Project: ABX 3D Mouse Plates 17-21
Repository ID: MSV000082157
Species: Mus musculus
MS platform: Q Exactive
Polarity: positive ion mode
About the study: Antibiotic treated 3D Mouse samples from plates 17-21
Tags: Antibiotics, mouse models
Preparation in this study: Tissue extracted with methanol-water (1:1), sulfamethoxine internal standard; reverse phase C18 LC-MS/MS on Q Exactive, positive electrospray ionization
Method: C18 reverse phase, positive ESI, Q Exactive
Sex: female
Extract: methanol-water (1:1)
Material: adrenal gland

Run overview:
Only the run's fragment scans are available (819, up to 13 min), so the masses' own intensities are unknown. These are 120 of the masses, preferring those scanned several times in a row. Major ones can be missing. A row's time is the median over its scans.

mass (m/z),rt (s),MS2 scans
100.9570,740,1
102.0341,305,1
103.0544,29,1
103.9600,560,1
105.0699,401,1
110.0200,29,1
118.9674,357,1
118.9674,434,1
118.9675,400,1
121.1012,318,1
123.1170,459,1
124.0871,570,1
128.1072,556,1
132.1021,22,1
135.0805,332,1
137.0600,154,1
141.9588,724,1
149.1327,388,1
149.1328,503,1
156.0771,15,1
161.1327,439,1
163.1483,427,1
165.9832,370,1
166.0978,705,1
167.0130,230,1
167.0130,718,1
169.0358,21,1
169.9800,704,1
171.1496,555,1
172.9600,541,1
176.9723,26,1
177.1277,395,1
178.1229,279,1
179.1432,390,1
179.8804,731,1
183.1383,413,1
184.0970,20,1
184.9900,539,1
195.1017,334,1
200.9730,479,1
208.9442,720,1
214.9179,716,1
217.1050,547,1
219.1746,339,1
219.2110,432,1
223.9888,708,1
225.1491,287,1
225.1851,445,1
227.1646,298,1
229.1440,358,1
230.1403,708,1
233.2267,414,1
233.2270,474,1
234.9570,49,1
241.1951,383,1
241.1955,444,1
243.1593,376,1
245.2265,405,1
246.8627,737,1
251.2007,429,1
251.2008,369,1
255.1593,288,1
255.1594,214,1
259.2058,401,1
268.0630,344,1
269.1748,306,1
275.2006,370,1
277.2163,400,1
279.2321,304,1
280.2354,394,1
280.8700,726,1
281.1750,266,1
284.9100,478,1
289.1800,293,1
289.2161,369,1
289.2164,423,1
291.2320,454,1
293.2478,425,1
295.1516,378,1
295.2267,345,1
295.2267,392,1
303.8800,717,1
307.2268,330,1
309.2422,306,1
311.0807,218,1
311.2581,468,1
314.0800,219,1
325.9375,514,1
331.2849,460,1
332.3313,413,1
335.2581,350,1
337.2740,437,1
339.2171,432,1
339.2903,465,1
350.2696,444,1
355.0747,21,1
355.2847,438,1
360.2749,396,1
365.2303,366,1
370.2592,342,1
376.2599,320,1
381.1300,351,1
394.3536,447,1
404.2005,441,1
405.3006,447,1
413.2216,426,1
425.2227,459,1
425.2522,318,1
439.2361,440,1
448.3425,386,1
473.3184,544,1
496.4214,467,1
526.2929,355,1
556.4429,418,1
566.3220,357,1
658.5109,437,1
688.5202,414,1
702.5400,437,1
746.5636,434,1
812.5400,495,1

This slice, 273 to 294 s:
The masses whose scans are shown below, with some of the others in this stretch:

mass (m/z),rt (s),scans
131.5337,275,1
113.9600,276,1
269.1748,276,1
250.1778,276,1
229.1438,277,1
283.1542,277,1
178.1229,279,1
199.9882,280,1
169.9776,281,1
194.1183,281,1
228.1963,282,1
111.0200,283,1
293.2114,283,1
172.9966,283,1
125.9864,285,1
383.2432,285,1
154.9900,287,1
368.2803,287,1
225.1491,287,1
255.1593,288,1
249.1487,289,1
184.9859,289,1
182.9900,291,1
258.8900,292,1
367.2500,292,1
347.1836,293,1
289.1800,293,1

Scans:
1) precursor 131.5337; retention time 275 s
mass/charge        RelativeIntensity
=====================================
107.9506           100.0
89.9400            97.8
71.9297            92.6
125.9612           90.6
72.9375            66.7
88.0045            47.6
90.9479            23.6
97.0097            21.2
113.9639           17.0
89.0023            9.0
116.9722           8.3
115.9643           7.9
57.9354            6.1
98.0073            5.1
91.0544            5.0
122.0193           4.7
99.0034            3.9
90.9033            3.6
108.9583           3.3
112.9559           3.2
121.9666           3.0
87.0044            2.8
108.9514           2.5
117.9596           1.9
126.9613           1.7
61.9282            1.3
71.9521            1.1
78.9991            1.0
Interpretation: Reads as inorganic or metal-containing ion.

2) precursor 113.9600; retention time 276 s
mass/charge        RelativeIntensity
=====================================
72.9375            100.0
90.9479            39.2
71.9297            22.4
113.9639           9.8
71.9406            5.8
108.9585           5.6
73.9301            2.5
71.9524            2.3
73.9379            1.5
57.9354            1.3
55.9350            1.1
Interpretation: Reads as inorganic or metal-containing ion.

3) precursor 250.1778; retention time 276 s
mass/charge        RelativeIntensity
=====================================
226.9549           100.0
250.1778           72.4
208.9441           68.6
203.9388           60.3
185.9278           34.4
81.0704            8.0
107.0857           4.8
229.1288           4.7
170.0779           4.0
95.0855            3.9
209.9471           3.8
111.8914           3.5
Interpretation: Reads as inorganic or metal-containing ion.

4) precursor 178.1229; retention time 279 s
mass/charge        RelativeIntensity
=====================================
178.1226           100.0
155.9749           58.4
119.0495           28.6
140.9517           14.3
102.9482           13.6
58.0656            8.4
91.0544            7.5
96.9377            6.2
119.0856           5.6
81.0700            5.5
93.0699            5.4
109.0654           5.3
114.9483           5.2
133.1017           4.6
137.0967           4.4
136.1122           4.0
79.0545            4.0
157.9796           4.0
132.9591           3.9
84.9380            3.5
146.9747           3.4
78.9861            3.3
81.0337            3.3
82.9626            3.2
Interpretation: Composition C11H16NO+; not identified further. A better scan would help confirm this.

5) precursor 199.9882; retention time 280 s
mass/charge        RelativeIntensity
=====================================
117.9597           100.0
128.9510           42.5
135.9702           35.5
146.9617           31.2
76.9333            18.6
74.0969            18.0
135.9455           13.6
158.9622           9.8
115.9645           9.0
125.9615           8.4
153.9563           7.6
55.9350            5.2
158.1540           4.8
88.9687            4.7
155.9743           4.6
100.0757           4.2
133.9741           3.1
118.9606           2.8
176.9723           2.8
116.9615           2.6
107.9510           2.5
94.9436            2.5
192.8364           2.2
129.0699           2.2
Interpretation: Reads as inorganic or metal-containing ion.

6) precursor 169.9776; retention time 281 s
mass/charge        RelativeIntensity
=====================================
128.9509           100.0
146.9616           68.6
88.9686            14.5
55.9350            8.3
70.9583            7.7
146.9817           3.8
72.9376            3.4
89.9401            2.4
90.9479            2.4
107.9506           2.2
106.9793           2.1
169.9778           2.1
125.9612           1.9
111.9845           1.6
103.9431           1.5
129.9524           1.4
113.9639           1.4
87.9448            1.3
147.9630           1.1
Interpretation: Reads as inorganic or metal-containing ion.

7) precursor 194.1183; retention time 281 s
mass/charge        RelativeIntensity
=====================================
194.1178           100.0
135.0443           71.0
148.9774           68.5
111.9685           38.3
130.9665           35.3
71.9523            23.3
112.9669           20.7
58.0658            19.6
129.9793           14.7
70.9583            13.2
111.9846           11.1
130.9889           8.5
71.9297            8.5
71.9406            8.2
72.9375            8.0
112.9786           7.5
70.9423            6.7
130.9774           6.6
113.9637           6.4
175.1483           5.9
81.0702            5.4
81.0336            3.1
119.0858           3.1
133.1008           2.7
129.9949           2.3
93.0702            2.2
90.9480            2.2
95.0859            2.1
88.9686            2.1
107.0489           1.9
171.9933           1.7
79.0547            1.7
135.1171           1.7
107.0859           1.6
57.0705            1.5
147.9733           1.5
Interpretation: [M]+ of C11H16NO2; best candidate, uncertain: (4-carboxyphenyl)methyl-trimethylazanium, C[N+](C)(C)Cc1ccc(C(=O)O)cc1. Some main peaks are unassigned, so the spectrum may be mixed.

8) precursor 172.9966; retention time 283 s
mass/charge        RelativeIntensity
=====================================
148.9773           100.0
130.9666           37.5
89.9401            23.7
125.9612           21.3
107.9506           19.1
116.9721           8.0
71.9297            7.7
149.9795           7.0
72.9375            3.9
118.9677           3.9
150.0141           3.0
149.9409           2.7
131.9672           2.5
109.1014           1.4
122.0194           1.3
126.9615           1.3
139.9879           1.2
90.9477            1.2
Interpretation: Reads as inorganic or metal-containing ion.

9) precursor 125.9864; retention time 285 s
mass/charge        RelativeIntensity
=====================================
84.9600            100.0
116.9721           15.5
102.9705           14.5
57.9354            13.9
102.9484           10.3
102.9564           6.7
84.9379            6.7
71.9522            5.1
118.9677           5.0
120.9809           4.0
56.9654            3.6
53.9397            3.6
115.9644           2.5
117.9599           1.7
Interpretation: Reads as inorganic or metal-containing ion.

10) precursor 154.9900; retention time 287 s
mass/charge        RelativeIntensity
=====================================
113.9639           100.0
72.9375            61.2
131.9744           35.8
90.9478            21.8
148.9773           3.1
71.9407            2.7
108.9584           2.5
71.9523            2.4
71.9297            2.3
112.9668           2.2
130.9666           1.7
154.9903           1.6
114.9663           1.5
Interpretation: Reads as inorganic or metal-containing ion.

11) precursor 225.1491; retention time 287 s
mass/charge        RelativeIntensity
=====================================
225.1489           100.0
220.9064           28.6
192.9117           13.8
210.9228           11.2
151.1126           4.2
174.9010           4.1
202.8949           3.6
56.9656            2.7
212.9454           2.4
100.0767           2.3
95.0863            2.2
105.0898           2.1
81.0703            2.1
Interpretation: Reads as inorganic or metal-containing ion.

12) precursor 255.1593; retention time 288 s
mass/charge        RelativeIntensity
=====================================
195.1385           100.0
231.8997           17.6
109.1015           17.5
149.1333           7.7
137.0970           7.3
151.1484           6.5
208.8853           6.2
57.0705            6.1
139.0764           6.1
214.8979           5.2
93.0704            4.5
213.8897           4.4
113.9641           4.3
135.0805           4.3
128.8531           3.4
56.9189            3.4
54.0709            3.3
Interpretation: Likely formula C14H22O4 ([M+H]+, ion C14H23O4+). A better scan would help confirm this.
Annotated peaks: 57.0705: C4H9+ loss of C10H14O4 | 93.0704: C7H9+ loss of C7H14O4 | 109.1015: C8H13+ loss of C6H10O4 | 135.0805: C9H11O+ loss of C5H12O3 | 137.0970: C9H13O+ loss of C5H10O3 | 139.0764: C8H11O2+ loss of C6H12O2 | 149.1333: C11H17+ loss of C3H6O4 | 151.1484: C11H19+ loss of C3H4O4 | 195.1385: C12H19O2+ loss of C2H4O2
Candidates for C14H22O4 [M+H]+, with the chance of each: 16% CC(=O)OC1CC2(C)C(OC(C)=O)CC1C2(C)C | 9% COC(=O)C1CCC2CC(C(=O)OC)CCC2C1 | 3% CC(=O)OC1CC2CC(OC(C)=O)C1(C)C2(C)C | 72% not listed

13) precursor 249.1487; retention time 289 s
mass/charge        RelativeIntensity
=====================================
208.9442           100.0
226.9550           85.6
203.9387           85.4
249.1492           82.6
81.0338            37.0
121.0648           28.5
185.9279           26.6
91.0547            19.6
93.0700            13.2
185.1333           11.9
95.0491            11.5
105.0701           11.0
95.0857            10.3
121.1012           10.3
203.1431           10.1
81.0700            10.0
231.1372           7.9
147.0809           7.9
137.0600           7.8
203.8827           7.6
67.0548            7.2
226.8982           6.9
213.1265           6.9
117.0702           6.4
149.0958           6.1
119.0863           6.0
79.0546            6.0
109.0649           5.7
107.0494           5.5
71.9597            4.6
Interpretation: Composition C15H21O3+; not identified further. A better scan would help confirm this. Some main peaks are unassigned, so the spectrum may be mixed.

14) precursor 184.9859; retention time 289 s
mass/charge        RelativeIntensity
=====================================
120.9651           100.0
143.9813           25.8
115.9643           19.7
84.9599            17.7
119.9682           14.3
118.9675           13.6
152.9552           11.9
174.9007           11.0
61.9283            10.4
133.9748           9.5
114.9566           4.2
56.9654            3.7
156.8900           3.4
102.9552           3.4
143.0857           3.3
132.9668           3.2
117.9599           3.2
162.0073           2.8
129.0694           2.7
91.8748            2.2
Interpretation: Reads as inorganic or metal-containing ion.

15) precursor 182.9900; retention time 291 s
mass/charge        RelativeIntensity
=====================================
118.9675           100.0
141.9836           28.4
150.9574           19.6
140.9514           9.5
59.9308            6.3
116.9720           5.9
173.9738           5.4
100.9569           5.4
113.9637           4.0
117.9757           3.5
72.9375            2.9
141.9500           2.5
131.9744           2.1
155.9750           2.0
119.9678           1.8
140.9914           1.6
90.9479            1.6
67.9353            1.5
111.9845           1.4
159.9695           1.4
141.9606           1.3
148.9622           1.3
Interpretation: Reads as inorganic or metal-containing ion.

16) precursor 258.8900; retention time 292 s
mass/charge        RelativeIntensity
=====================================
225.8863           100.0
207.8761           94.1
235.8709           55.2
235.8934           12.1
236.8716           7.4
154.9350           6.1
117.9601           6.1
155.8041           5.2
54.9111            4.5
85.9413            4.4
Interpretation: Reads as inorganic or metal-containing ion.

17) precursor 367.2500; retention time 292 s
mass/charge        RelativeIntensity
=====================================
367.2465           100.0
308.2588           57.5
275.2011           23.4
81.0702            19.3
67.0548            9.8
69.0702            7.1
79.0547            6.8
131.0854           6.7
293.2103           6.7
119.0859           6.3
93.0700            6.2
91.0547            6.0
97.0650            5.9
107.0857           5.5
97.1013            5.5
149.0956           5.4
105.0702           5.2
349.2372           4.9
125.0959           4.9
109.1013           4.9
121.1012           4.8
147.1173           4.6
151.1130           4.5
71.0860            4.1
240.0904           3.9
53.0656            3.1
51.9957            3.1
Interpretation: Best ion formula, uncertain: C21H35O5+.
Annotated peaks: 67.0548: C5H7+ | 69.0702: C5H9+ | 71.0860: C5H11+ | 79.0547: C6H7+ | 81.0702: C6H9+ | 91.0547: C7H7+ | 93.0700: C7H9+ | 97.0650: C6H9O+ | 97.1013: C7H13+ | 105.0702: C8H9+ | 107.0857: C8H11+ | 109.1013: C8H13+ | 119.0859: C9H11+ | 121.1012: C9H13+ | 125.0959: C8H13O+ | 131.0854: C10H11+ | 147.1173: C11H15+ | 149.0956: C10H13O+ | 275.2011: C18H27O2+ loss of C3H8O3 | 349.2372: C21H33O4+ loss of H2O | 367.2465: precursor

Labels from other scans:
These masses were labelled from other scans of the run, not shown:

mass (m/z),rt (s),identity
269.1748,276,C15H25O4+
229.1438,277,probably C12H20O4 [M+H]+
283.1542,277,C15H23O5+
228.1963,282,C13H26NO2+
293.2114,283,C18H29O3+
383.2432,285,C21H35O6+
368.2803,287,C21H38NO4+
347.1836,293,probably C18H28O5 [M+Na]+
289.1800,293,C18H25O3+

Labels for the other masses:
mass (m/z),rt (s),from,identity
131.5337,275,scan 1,probably an inorganic or metal-containing ion
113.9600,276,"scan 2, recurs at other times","probably an inorganic or metal-containing ion (perhaps background, or a peak's tail)"
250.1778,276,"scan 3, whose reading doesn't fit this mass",unknown
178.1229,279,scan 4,probably C11H16NO+
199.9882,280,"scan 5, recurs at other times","probably an inorganic or metal-containing ion (perhaps background, or a peak's tail)"
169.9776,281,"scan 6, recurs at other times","probably an inorganic or metal-containing ion (perhaps background, or a peak's tail)"
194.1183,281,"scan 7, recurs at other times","tentatively (4-carboxyphenyl)methyl-trimethylazanium, C11H16NO2 [M]+ (the spectrum may be mixed), usually a lab contaminant (perhaps background, or a peak's tail)"
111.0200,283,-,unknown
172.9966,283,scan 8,probably an inorganic or metal-containing ion
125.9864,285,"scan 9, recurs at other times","probably an inorganic or metal-containing ion (perhaps background, or a peak's tail)"
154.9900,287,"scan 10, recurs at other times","probably an inorganic or metal-containing ion (perhaps background, or a peak's tail)"
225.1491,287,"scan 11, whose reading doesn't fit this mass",unknown
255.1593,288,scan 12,probably C14H22O4 [M+H]+
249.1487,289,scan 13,probably C15H21O3+ (the spectrum may be mixed)
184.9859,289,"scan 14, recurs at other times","probably an inorganic or metal-containing ion (perhaps background, or a peak's tail)"
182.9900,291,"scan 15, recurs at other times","probably an inorganic or metal-containing ion (perhaps background, or a peak's tail)"
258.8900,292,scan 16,probably an inorganic or metal-containing ion
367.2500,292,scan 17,tentatively C21H35O5+